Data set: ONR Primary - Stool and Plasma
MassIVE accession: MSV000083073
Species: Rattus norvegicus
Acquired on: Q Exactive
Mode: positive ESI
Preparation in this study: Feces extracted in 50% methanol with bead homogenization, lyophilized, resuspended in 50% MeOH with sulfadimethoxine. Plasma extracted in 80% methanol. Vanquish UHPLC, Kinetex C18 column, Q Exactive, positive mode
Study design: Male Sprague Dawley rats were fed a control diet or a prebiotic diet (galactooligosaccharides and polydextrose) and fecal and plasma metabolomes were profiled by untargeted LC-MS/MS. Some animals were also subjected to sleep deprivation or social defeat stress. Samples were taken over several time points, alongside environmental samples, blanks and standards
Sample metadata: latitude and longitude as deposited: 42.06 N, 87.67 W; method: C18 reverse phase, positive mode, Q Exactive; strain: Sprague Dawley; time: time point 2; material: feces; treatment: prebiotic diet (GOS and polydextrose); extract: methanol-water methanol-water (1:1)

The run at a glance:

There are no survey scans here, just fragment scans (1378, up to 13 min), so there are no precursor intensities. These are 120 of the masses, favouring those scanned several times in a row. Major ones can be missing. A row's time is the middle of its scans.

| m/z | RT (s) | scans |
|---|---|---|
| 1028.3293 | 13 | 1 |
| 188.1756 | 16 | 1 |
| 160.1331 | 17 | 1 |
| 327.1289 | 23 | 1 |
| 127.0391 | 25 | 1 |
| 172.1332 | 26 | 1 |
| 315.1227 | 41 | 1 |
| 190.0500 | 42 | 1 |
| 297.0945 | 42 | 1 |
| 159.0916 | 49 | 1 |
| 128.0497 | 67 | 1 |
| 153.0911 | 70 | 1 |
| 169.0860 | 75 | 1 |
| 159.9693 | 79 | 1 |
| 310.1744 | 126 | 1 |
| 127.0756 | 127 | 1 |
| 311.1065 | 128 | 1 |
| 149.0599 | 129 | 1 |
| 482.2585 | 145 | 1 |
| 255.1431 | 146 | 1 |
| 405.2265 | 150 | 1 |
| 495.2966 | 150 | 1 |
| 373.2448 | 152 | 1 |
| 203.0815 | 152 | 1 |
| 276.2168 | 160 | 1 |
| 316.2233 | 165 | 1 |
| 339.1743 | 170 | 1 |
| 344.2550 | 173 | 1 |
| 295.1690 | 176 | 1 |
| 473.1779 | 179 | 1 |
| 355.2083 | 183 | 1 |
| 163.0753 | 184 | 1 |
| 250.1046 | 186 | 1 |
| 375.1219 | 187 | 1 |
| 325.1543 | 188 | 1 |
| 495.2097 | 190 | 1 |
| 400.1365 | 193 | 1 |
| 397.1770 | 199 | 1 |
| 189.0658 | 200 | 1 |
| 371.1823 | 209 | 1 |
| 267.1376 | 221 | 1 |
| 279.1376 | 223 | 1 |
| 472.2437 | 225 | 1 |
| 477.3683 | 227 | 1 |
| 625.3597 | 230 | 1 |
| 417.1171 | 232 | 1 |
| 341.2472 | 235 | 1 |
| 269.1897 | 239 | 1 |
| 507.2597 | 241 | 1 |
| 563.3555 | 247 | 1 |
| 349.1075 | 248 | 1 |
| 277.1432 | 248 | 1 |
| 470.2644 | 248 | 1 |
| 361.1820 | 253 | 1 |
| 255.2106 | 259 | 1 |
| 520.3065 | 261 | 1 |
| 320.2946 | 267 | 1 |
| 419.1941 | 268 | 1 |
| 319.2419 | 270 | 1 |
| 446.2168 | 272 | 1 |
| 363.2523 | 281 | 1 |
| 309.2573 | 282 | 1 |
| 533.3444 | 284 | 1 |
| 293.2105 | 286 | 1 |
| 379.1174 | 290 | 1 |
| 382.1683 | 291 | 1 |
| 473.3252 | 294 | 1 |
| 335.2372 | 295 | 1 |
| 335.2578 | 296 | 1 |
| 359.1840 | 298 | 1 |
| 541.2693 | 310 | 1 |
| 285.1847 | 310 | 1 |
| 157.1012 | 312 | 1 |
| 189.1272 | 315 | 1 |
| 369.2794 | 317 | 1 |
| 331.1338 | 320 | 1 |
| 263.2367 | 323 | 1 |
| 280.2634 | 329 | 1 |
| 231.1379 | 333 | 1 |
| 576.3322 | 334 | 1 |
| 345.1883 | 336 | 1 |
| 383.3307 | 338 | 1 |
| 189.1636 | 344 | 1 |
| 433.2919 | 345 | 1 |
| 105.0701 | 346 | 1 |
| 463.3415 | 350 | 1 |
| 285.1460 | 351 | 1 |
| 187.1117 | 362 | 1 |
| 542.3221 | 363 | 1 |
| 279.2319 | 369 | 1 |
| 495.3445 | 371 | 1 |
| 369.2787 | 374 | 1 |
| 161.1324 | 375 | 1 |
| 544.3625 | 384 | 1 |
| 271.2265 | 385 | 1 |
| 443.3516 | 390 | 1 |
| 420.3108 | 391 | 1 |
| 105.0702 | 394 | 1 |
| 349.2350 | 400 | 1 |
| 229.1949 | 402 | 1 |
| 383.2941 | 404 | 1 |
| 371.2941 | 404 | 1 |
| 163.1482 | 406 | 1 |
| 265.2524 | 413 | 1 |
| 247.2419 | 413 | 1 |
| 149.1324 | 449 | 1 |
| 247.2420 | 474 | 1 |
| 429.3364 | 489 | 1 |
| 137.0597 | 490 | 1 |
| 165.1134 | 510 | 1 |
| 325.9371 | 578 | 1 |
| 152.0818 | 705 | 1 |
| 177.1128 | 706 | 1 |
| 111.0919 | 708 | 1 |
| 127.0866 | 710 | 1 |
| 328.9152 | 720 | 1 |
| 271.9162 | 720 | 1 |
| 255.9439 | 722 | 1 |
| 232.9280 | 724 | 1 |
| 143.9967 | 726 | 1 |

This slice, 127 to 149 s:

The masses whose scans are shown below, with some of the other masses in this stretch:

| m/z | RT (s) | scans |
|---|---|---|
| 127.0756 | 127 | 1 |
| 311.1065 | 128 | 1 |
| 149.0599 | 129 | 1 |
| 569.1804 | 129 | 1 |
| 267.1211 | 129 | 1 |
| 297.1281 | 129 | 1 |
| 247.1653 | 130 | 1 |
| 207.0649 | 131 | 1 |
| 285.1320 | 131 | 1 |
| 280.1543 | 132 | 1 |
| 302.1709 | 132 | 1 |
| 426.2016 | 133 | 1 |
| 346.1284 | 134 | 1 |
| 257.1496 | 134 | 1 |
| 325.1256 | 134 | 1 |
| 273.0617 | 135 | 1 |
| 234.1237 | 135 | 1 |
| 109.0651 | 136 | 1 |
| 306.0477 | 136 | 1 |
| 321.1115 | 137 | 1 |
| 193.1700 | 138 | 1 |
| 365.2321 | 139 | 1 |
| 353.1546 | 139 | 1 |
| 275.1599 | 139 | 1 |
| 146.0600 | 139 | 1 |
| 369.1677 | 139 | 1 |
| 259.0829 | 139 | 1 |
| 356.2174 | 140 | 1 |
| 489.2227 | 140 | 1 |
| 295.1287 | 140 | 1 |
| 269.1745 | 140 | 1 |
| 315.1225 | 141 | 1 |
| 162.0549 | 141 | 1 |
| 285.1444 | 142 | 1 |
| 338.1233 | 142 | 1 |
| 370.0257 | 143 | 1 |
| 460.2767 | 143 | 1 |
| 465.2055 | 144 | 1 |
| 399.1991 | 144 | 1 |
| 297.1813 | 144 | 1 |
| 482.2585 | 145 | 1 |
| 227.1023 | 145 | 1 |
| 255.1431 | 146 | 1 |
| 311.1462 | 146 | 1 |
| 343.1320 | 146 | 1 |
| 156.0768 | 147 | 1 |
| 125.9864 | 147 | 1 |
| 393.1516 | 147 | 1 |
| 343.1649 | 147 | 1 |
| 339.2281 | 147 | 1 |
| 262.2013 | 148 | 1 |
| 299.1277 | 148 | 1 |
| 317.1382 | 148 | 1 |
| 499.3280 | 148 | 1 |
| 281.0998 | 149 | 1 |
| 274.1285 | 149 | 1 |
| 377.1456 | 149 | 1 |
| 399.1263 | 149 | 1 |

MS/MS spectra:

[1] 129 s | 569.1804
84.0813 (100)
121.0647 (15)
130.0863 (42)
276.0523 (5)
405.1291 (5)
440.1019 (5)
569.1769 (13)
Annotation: Formula candidates: C25H33N2O11S+ 0.29. Fragments with one fitting formula: 130.0863 C6H12NO2+, 121.0647 C8H9O+, 84.0813 C5H10N+.

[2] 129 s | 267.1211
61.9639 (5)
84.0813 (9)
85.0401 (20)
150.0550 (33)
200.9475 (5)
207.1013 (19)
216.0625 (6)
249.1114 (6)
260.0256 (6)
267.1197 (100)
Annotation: Precursor loses H2O to 249.1114, C2H4O2 to 207.1013. Fragments with one fitting formula: 85.0401 C3H5N2O+, 84.0813 C5H10N+.

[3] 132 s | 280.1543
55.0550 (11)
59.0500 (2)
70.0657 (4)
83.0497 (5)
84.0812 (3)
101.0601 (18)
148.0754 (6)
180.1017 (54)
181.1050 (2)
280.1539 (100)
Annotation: Ion formula probably C15H22NO4+. Estimated probability 0.74.
Peaks:
- 55.0550 = C4H7+
- 59.0500 = C3H7O+
- 70.0657 = C4H8N+
- 83.0497 = C5H7O+
- 84.0812 = C5H10N+
- 101.0601 = C5H9O2+
- 148.0754 = C9H10NO+
- 180.1017 = C10H14NO2+
- 280.1539 = C15H22NO4+ (precursor)

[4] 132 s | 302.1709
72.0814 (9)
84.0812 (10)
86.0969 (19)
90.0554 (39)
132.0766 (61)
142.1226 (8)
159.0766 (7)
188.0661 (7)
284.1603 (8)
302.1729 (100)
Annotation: Ion formula probably C13H24N3O5+. The call may need more than this one scan. Estimated probability 0.83.
Possible structures for C13H23N3O5 [M+H]+ (probability):
- Pro-Val-Ser, CC(C)C(NC(=O)C1CCCN1)C(=O)NC(CO)C(=O)O (0.32)
- something else (0.68)
Peaks:
- 72.0814 = C4H10N+
- 84.0812 = C5H10N+
- 86.0969 = C5H12N+
- 90.0554 = C3H8NO2+
- 132.0766 = C4H10N3O2+
- 142.1226 = C8H16NO+
- 159.0766 = C6H11N2O3+
- 188.0661 = C6H10N3O4+
- 284.1603 = C13H22N3O4+ (loss of H2O)
- 302.1729 = C13H24N3O5+ (precursor)

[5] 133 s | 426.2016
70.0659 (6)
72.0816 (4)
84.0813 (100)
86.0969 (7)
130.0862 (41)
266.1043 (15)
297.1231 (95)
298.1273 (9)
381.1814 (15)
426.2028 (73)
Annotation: Ion C23H28N3O5+, likely [M+H]+ of C23H27N3O5; structure open. Estimated probability 0.73.
Peaks:
- 70.0659 = C4H8N+
- 72.0816 = C4H10N+
- 84.0813 = C5H10N+
- 86.0969 = C5H12N+
- 130.0862 = C6H12NO2+
- 297.1231 = C17H17N2O3+
- 381.1814 = C22H25N2O4+ (loss of CH3NO)
- 426.2028 = C23H28N3O5+ (precursor)

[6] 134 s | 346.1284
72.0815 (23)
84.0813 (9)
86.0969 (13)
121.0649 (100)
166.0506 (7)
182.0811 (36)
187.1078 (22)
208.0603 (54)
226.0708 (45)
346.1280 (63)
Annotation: Fragments with one fitting formula: 121.0649 C8H9O+, 86.0969 C5H12N+, 84.0813 C5H10N+.

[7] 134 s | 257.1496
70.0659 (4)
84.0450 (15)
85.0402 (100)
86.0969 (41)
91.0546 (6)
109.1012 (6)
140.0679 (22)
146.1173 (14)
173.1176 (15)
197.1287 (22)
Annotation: Ion formula probably C12H21N2O4+. This ion alone may not settle the call. Estimated probability 0.84.
Peaks:
- 70.0659 = C4H8N+
- 84.0450 = C4H6NO+
- 85.0402 = C3H5N2O+
- 86.0969 = C5H12N+
- 91.0546 = C7H7+
- 109.1012 = C8H13+
- 146.1173 = C7H16NO2+
- 173.1176 = C9H17O3+ (loss of C3H4N2O)
- 197.1287 = C10H17N2O2+ (loss of C2H4O2)

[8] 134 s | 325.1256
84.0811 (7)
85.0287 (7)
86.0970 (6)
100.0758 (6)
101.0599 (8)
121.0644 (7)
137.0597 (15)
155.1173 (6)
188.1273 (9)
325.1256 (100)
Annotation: Fragments with one fitting formula: 101.0599 C5H9O2+, 100.0758 C5H10NO+, 86.0970 C5H12N+, 85.0287 C4H5O2+, 84.0811 C5H10N+.

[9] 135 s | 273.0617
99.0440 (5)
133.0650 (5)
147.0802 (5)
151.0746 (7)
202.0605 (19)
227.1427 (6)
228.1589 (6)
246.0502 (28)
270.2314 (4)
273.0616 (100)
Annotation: Ion formula probably C12H9N4O4+. A better scan would help confirm this.

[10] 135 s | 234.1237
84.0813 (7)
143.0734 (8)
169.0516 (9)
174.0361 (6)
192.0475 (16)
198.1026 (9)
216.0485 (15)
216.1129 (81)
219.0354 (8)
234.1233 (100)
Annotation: Ion formula probably C12H16N3O2+. Estimated probability 0.62.
Peaks:
- 84.0813 = C5H10N+
- 169.0516 = C11H7NO+•
- 198.1026 = C12H12N3+ (loss of 2 H2O)
- 216.1129 = C12H14N3O+ (loss of H2O)
- 234.1233 = C12H16N3O2+ (precursor)

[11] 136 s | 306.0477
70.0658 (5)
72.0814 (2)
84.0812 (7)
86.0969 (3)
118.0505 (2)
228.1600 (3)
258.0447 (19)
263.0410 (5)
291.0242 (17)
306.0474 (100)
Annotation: Formula only (level 4): C12H11N5OS2, [M+H]+.
Peaks:
- 70.0658 = C4H8N+
- 258.0447 = C11H8N5OS+ (loss of CH4S)
- 291.0242 = C11H9N5OS2+•
- 306.0474 = C12H12N5OS2+ (precursor)

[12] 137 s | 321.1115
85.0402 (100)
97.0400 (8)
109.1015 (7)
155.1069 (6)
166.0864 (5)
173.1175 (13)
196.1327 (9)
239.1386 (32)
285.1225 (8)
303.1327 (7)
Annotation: Formula candidates: C12H21N2O6S+ 0.53. Top candidate: [M+H]+ of C12H20N2O6S. If C12H21N2O6S+: fragments: 239.1386 C12H19N2O3+, 196.1327 C11H18NO2+, 173.1175 C9H17O3+, 166.0864 C9H12NO2+, 155.1069 C9H15O2+, 109.1015 C8H13+, 97.0400 C4H5N2O+, 85.0402 C3H5N2O+.

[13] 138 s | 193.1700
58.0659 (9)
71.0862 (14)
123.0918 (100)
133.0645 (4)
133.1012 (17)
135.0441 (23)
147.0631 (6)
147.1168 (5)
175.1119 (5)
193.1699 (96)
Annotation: Ion formula probably C12H21N2+. Estimated probability 0.88.
Peaks:
- 58.0659 = C3H8N+
- 71.0862 = C5H11+
- 123.0918 = C7H11N2+ (loss of C5H10)
- 133.1012 = C10H13+ (loss of C2H8N2)
- 147.1168 = C11H15+ (loss of CH6N2)
- 193.1699 = C12H21N2+ (precursor)

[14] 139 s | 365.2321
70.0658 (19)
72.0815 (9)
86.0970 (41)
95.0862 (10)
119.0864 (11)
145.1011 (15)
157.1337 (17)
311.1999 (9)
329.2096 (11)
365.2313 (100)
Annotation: Precursor loses 3 H2O to 311.1999. Fragments with one fitting formula: 157.1337 C8H17N2O+, 145.1011 C11H13+, 95.0862 C7H11+, 86.0970 C5H12N+.

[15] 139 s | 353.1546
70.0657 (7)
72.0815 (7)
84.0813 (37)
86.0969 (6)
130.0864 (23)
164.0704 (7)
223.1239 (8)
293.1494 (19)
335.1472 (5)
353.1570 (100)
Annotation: Fragments with one fitting formula: 130.0864 C6H12NO2+, 86.0969 C5H12N+, 84.0813 C5H10N+, 70.0657 C4H8N+.

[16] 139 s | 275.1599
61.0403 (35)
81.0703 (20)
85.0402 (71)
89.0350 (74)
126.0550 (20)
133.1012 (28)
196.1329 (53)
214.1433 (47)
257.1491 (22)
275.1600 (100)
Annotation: Ion formula probably C12H23N2O5+. Estimated probability 0.79.
Peaks:
- 81.0703 = C6H9+
- 85.0402 = C3H5N2O+
- 89.0350 = C2H5N2O2+
- 126.0550 = C6H8NO2+
- 133.1012 = C10H13+
- 196.1329 = C11H18NO2+ (loss of CH5NO3)
- 214.1433 = C11H20NO3+ (loss of CH3NO2)
- 257.1491 = C12H21N2O4+ (loss of H2O)
- 275.1600 = C12H23N2O5+ (precursor)

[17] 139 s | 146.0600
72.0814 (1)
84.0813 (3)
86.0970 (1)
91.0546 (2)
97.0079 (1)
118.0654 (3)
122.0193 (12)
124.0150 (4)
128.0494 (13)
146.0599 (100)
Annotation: Ion formula C9H8NO+; adduct and structure open.

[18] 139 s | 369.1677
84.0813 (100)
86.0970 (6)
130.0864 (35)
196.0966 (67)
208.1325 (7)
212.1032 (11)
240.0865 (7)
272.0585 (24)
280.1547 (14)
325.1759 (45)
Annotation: Fragments with one fitting formula: 130.0864 C6H12NO2+, 86.0970 C5H12N+, 84.0813 C5H10N+.

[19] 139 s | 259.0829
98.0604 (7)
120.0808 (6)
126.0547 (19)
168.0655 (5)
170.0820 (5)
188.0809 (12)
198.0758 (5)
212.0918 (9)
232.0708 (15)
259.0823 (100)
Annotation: Ion formula C12H11N4O3+; adduct and structure open. A better scan would help confirm this.

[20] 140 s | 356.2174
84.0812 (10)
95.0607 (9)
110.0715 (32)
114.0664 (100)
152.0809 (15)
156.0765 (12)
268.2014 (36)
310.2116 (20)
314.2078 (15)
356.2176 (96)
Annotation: Likely N(alpha)-acetyl-N(tele)-(1,4-dihydroxynonan-3-yl)-histidine, CCCCCC(O)C(CCO)n1cnc(CC(NC(C)=O)C(=O)O)c1 (C17H29N3O5, [M+H]+). Estimated probability 0.75. Likely class: Carboxylic acids and derivatives.
Possible structures for C17H29N3O5 [M+H]+ (probability):
- N(alpha)-acetyl-N(tele)-(1,4-dihydroxynonan-3-yl)-histidine, CCCCCC(O)C(CCO)n1cnc(CC(NC(C)=O)C(=O)O)c1 (0.75)
- something else (0.25)
Peaks:
- 84.0812 = C5H10N+
- 95.0607 = C5H7N2+
- 110.0715 = C5H8N3+ histidine immonium
- 114.0664 = C4H8N3O+
- 156.0765 = C6H10N3O2+
- 268.2014 = C14H26N3O2+ (loss of C3H4O3)
- 314.2078 = C15H28N3O4+ (loss of C2H2O)
- 356.2176 = C17H30N3O5+ (precursor)

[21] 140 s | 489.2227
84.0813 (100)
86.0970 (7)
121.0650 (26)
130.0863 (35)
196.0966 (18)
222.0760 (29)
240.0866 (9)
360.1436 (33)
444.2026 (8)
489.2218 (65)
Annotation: Formula candidates: C25H33N2O8+ 0.62. If C25H33N2O8+: assigned product ions: 444.2026 C24H30NO7+, 360.1436 C19H22NO6+, 240.0866 C11H14NO5+, 222.0760 C11H12NO4+, 196.0966 C10H14NO3+, 130.0863 C6H12NO2+, 121.0650 C8H9O+, 86.0970 C5H12N+, 84.0813 C5H10N+.

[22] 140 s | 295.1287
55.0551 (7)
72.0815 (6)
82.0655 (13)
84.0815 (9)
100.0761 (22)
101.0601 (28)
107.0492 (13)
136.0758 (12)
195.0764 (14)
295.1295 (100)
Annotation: Ion formula probably C14H19N2O5+. Estimated probability 0.69.
Peaks:
- 55.0551 = C4H7+
- 72.0815 = C4H10N+
- 82.0655 = C5H8N+
- 84.0815 = C5H10N+
- 100.0761 = C5H10NO+
- 101.0601 = C5H9O2+
- 107.0492 = C7H7O+
- 136.0758 = C8H10NO+
- 195.0764 = C9H11N2O3+
- 295.1295 = C14H19N2O5+ (precursor)

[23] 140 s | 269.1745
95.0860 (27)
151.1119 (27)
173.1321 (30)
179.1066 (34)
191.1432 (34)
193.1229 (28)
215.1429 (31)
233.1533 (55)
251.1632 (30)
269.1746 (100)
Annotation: Precursor loses H2O to 251.1632, 2 H2O to 233.1533, 3 H2O to 215.1429. Fragments with one fitting formula: 151.1119 C10H15O+, 95.0860 C7H11+.

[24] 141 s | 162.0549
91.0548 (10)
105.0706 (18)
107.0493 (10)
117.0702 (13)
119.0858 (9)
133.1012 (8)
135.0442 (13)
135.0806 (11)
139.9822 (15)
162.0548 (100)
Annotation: Ion formula probably C9H8NO2+.

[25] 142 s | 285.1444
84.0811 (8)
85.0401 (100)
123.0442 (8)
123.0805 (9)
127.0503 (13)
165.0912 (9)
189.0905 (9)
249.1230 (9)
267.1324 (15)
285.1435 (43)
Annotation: Ion C13H21N2O5+, likely [M+H]+ of C13H20N2O5; structure open. Estimated probability 0.72.
Peaks:
- 84.0811 = C5H10N+
- 85.0401 = C3H5N2O+
- 123.0442 = C7H7O2+
- 123.0805 = C8H11O+
- 127.0503 = C5H7N2O2+
- 165.0912 = C10H13O2+
- 189.0905 = C12H13O2+
- 249.1230 = C13H17N2O3+ (loss of 2 H2O)
- 285.1435 = C13H21N2O5+ (precursor)

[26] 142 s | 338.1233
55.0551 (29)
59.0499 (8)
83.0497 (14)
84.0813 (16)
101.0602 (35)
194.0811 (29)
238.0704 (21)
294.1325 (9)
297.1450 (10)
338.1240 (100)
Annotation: Ion formula C16H20NO7+; adduct and structure open. Estimated probability 0.96.
Peaks:
- 55.0551 = C4H7+
- 59.0499 = C3H7O+
- 83.0497 = C5H7O+
- 84.0813 = C5H10N+
- 101.0602 = C5H9O2+
- 194.0811 = C10H12NO3+
- 238.0704 = C11H12NO5+
- 338.1240 = C16H20NO7+ (precursor)

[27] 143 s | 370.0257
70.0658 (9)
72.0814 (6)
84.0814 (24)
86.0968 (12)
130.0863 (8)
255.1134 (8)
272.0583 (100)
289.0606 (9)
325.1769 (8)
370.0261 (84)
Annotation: Formula candidates: C14H13ClN3O5S+ 0.55; C11H16NO9S2+ 0.42. Top candidate: [M+H]+ of C14H12ClN3O5S. If C14H13ClN3O5S+: assigned product ions: 272.0583 C14H11ClN3O+, 70.0658 C4H8N+.

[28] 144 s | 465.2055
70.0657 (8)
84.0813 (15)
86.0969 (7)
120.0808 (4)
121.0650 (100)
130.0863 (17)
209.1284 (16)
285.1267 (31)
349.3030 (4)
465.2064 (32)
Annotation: Formula candidates: C23H33N2O6S+ 0.63. Top candidate: [M+H]+ of C23H32N2O6S. If C23H33N2O6S+: assigned product ions: 285.1267 C13H21N2O3S+, 209.1284 C11H17N2O2+, 130.0863 C6H12NO2+, 121.0650 C8H9O+, 120.0808 C8H10N+, 86.0969 C5H12N+, 84.0813 C5H10N+, 70.0657 C4H8N+.

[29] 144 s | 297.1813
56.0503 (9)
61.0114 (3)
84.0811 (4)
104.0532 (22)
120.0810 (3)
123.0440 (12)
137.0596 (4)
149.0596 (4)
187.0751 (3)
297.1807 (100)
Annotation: Fragments with one fitting formula: 123.0440 C7H7O2+, 120.0810 C8H10N+, 84.0811 C5H10N+.

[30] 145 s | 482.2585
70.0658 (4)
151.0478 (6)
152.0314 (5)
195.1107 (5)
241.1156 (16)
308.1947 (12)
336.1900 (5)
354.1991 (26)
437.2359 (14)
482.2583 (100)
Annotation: Ion C20H37N5NaO7+, likely [M+Na]+ of C20H37N5O7; structure open. Estimated probability 0.97.
Peaks:
- 70.0658 = C4H8N+
- 151.0478 = C5H8N2NaO2+
- 195.1107 = C8H16N2NaO2+
- 241.1156 = C9H18N2NaO4+
- 308.1947 = C14H27N3NaO3+
- 336.1900 = C15H27N3NaO4+
- 354.1991 = C12H28N5O7+
- 482.2583 = C20H37N5NaO7+ (precursor)

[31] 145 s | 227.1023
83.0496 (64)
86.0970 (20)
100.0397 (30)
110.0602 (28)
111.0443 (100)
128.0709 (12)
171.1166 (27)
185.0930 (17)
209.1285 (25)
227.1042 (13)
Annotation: Ion formula C10H15N2O4+; adduct and structure open. Estimated probability 1.00.
Peaks:
- 83.0496 = C5H7O+
- 86.0970 = C5H12N+
- 100.0397 = C4H6NO2+
- 110.0602 = C6H8NO+
- 111.0443 = C6H7O2+
- 128.0709 = C6H10NO2+ (loss of C4H5NO2)
- 185.0930 = C8H13N2O3+ (loss of C2H2O)
- 227.1042 = C10H15N2O4+ (precursor)

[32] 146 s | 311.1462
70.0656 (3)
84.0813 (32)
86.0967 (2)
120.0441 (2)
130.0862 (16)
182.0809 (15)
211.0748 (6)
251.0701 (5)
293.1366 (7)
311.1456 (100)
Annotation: Likely histidine, NC(Cc1c[nH]cn1)C(=O)O (C6H9N3O2, [2M+H]+). Estimated probability 0.76. Likely class: Carboxylic acids and derivatives. This ion alone may not settle the call.
Peaks:
- 70.0656 = C4H8N+
- 84.0813 = C5H10N+
- 86.0967 = C5H12N+
- 120.0441 = C7H6NO+
- 130.0862 = C6H12NO2+
- 182.0809 = C9H12NO3+
- 293.1366 = C12H17N6O3+ (loss of H2O)
- 311.1456 = C12H19N6O4+ (precursor)

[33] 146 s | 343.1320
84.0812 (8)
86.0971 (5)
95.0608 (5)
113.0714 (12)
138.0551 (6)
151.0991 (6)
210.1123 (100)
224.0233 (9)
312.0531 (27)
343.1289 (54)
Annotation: Formula candidates: C15H23N2O5S+ 0.41. Fragments with one fitting formula: 138.0551 C7H8NO2+, 113.0714 C5H9N2O+, 95.0608 C5H7N2+, 86.0971 C5H12N+, 84.0812 C5H10N+.

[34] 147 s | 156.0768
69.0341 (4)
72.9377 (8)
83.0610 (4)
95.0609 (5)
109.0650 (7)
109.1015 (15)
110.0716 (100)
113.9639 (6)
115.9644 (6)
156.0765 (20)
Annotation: Likely histidine, NC(Cc1c[nH]cn1)C(=O)O or a close isomer (C6H9N3O2, [M+H]+). Estimated probability 0.78. Likely class: Carboxylic acids and derivatives.
Possible structures for C6H9N3O2 [M+H]+ (probability):
- histidine, NC(Cc1c[nH]cn1)C(=O)O (0.43)
- something else (0.57)
Peaks:
- 69.0341 = C4H5O+ (loss of C2H5N3O)
- 83.0610 = C4H7N2+ (loss of C2H3NO2)
- 95.0609 = C5H7N2+ (loss of CH3NO2)
- 110.0716 = C5H8N3+ (loss of CH2O2)
- 156.0765 = C6H10N3O2+ (precursor)

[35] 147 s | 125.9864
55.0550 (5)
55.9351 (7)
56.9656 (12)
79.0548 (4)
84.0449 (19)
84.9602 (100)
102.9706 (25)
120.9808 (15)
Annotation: Likely calcium adduct ion: CaC3H4NO2+. Estimated probability 0.65.

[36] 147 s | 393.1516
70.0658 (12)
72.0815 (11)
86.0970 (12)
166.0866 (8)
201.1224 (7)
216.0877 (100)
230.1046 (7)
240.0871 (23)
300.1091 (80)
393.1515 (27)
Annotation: Tentatively COC(=O)NC(C(=O)OC)C(O)Cc1c(C)nc2n(C)c3nc[nH]c3c(=O)n12 (C16H20N6O6, [M+H]+). Estimated probability 0.64. Likely class: Carboxylic acids and derivatives.
Possible structures for C16H20N6O6 [M+H]+ (probability):
- COC(=O)NC(C(=O)OC)C(O)Cc1c(C)nc2n(C)c3nc[nH]c3c(=O)n12 (0.64)
- COC(=O)NC(CC(O)c1c(C)nc2n(C)c3nc[nH]c3c(=O)n12)C(=O)OC (in silico) (0.03)
- something else (0.33)
Peaks:
- 70.0658 = C4H8N+
- 72.0815 = C4H10N+
- 86.0970 = C5H12N+
- 166.0866 = C9H12NO2+
- 230.1046 = C11H12N5O+
- 240.0871 = C11H14NO5+
- 300.1091 = C14H14N5O3+ (loss of C2H7NO3)
- 393.1515 = C16H21N6O6+ (precursor)

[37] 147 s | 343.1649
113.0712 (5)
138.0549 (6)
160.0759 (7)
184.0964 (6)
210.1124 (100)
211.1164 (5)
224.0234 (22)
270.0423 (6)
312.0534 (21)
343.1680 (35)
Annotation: Formula candidates: C19H23N2O4+ 0.64. Top candidate: [M+H]+ of C19H22N2O4. If C19H23N2O4+: assigned product ions: 210.1124 C11H16NO3+, 184.0964 C9H14NO3+, 160.0759 C10H10NO+, 138.0549 C7H8NO2+, 113.0712 C5H9N2O+.

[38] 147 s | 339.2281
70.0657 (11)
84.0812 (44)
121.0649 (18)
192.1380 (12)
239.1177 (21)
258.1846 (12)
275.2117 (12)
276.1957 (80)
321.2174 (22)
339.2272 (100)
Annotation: Ion formula probably C18H31N2O4+. Estimated probability 0.64.
Possible structures for C18H30N2O4 [M+H]+ (probability):
- NC(CCCCn1cccc1CCCCCCCC(=O)O)C(=O)O (in silico) (0.16)
- something else (0.84)
Peaks:
- 70.0657 = C4H8N+
- 84.0812 = C5H10N+
- 121.0649 = C8H9O+
- 192.1380 = C12H18NO+
- 275.2117 = C17H27N2O+ (loss of CH2O2 + H2O)
- 276.1957 = C17H26NO2+ (loss of CH5NO2)
- 321.2174 = C18H29N2O3+ (loss of H2O)
- 339.2272 = C18H31N2O4+ (precursor)

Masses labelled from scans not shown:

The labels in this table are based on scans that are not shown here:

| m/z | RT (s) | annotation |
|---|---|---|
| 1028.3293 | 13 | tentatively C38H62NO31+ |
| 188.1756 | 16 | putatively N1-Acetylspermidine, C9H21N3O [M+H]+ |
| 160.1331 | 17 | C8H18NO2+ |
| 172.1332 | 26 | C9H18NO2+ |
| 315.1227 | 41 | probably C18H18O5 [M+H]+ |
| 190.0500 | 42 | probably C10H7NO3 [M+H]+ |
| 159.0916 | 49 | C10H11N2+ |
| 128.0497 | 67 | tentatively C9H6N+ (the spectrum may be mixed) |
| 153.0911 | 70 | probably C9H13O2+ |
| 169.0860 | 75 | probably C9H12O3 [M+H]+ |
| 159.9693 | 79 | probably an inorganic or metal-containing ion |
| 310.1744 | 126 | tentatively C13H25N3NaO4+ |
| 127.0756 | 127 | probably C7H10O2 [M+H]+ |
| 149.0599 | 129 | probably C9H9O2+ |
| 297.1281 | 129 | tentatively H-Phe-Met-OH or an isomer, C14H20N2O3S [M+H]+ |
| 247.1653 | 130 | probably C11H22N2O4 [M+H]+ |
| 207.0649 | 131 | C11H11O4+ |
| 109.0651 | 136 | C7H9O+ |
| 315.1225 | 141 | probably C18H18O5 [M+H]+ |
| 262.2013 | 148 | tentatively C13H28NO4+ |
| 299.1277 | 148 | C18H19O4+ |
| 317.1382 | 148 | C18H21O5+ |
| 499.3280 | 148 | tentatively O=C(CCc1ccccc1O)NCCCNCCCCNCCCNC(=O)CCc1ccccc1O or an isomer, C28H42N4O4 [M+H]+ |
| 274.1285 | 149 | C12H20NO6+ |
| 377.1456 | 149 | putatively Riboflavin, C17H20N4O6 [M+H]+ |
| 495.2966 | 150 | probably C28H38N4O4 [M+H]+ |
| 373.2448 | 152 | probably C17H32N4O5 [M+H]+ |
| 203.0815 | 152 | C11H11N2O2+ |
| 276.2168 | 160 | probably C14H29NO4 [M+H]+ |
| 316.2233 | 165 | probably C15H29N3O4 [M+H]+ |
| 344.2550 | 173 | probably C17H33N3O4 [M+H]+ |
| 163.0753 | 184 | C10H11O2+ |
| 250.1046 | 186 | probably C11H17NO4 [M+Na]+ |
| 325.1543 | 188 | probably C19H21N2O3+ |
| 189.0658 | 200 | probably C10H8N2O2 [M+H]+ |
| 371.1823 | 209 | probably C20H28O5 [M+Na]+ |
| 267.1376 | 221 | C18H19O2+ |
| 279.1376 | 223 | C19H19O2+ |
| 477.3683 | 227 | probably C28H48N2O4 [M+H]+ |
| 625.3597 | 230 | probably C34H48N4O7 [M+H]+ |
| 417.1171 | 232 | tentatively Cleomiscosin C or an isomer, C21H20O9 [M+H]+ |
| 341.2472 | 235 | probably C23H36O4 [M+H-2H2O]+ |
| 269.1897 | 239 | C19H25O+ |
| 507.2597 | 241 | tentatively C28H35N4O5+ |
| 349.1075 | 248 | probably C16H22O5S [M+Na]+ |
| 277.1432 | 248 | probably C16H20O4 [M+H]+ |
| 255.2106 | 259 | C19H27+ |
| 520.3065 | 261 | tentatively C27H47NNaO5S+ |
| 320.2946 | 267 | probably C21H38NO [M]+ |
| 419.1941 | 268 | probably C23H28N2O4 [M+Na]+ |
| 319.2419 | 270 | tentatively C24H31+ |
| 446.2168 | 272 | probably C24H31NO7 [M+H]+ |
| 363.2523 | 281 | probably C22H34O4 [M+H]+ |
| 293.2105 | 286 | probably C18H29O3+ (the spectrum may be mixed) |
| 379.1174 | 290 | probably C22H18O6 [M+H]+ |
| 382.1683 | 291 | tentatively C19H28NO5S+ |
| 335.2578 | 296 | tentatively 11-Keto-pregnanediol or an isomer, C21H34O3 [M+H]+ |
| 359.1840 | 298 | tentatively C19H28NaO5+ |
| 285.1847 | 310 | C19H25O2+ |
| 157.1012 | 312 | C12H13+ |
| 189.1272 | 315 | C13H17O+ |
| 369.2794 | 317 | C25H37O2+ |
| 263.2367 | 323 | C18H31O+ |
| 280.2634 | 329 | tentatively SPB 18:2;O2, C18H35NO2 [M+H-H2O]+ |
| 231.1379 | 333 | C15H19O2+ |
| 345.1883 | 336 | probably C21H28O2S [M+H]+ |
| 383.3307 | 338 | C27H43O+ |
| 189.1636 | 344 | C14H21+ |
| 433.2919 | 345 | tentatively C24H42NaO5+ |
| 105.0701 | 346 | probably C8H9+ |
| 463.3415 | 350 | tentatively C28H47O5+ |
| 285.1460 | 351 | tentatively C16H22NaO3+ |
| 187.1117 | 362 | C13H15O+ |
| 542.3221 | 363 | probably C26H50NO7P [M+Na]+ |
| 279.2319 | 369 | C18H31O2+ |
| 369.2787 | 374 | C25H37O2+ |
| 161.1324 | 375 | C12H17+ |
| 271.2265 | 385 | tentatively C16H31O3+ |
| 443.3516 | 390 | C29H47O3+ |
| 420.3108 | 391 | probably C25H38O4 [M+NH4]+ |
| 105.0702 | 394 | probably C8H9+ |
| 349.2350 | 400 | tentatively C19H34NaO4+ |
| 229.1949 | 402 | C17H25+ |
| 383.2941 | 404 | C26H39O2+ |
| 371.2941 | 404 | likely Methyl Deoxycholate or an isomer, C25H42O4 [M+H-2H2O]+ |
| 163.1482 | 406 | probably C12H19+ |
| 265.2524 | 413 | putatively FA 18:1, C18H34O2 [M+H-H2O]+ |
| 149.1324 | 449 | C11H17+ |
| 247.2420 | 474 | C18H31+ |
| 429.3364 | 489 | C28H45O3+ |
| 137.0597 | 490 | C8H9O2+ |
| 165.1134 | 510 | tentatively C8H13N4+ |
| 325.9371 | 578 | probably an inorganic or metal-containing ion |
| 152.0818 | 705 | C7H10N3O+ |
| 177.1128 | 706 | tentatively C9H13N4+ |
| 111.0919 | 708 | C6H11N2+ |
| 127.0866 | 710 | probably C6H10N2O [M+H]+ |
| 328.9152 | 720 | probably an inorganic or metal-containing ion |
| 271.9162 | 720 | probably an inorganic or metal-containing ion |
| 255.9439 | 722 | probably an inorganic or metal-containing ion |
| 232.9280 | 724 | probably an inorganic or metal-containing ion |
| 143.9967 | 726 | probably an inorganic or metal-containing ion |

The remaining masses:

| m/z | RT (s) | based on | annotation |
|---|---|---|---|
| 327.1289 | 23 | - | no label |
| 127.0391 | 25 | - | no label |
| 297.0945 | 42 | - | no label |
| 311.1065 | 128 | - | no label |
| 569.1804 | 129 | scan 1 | no label |
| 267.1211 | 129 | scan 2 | no label |
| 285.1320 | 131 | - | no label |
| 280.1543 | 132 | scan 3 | tentatively C15H22NO4+ |
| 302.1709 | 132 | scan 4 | tentatively C13H24N3O5+ |
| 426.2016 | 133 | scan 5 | probably C23H27N3O5 [M+H]+ |
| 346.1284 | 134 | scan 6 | no label |
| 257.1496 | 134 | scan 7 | tentatively C12H21N2O4+ |
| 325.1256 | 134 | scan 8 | no label |
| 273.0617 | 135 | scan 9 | tentatively C12H9N4O4+ |
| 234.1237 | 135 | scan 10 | tentatively C12H16N3O2+ |
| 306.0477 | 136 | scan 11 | probably C12H11N5OS2 [M+H]+ |
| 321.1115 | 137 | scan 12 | no label |
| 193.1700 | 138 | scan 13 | tentatively C12H21N2+ |
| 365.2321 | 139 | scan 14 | no label |
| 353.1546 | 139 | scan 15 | no label |
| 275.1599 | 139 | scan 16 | tentatively C12H23N2O5+ |
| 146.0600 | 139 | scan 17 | probably C9H8NO+ |
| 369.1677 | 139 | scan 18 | no label |
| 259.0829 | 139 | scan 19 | probably C12H11N4O3+ |
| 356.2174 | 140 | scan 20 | likely N(alpha)-acetyl-N(tele)-(1,4-dihydroxynonan-3-yl)-histidine, C17H29N3O5 [M+H]+ |
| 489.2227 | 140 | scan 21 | no label |
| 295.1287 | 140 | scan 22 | tentatively C14H19N2O5+ |
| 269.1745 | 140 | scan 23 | no label |
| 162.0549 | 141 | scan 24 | tentatively C9H8NO2+ |
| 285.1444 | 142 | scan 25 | probably C13H20N2O5 [M+H]+ |
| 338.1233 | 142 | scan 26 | C16H20NO7+ |
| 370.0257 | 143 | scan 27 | no label |
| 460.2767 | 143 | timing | probably [M+H]+ of the molecule that gives 482.2585 (C20H37N5O7) |
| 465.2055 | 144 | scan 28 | no label |
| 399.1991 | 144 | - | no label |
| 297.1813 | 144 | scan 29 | no label |
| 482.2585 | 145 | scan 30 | probably C20H37N5O7 [M+Na]+ |
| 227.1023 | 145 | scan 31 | C10H15N2O4+ |
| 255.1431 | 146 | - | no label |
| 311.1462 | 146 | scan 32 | likely histidine, C6H9N3O2 [2M+H]+ |
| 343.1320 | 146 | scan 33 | no label |
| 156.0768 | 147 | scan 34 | likely histidine or an isomer, C6H9N3O2 [M+H]+ |
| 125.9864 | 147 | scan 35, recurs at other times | probably a calcium adduct ion (perhaps background, or a peak's tail) |
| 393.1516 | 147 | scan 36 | tentatively COC(=O)NC(C(=O)OC)C(O)Cc1c(C)nc2n(C)c3nc[nH]c3c(=O)n12, C16H20N6O6 [M+H]+ |
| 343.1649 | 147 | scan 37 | no label |
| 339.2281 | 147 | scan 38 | tentatively C18H31N2O4+ |
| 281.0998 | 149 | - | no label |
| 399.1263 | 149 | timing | probably [M+Na]+ of the molecule that gives 377.1456 (putatively Riboflavin) |
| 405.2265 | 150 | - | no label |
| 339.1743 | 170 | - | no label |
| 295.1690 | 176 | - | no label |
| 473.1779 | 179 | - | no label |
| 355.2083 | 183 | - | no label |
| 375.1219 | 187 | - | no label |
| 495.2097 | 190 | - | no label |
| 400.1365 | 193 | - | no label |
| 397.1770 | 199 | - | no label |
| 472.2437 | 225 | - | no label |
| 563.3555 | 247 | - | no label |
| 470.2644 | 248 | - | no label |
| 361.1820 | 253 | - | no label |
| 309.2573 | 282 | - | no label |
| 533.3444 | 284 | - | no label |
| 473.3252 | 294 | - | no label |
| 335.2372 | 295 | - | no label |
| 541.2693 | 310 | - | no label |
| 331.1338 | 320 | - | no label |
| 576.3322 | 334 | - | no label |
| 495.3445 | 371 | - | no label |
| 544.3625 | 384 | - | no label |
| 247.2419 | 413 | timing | probably [M+H-2H2O]+ of the molecule that gives 265.2524 (putatively FA 18:1) |

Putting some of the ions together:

- At 145 s, 2 masses probably come from one molecule, C20H37N5O7: 482.2585 [M+Na]+ and 460.2767 [M+H]+.
- At 149 s, 2 masses probably come from one molecule, putatively Riboflavin (C17H20N4O6): 377.1456 [M+H]+ and 399.1263 [M+Na]+.
- At 413 s, 2 masses probably come from one molecule, putatively FA 18:1 (C18H34O2): 265.2524 [M+H-H2O]+ and 247.2419 [M+H-2H2O]+.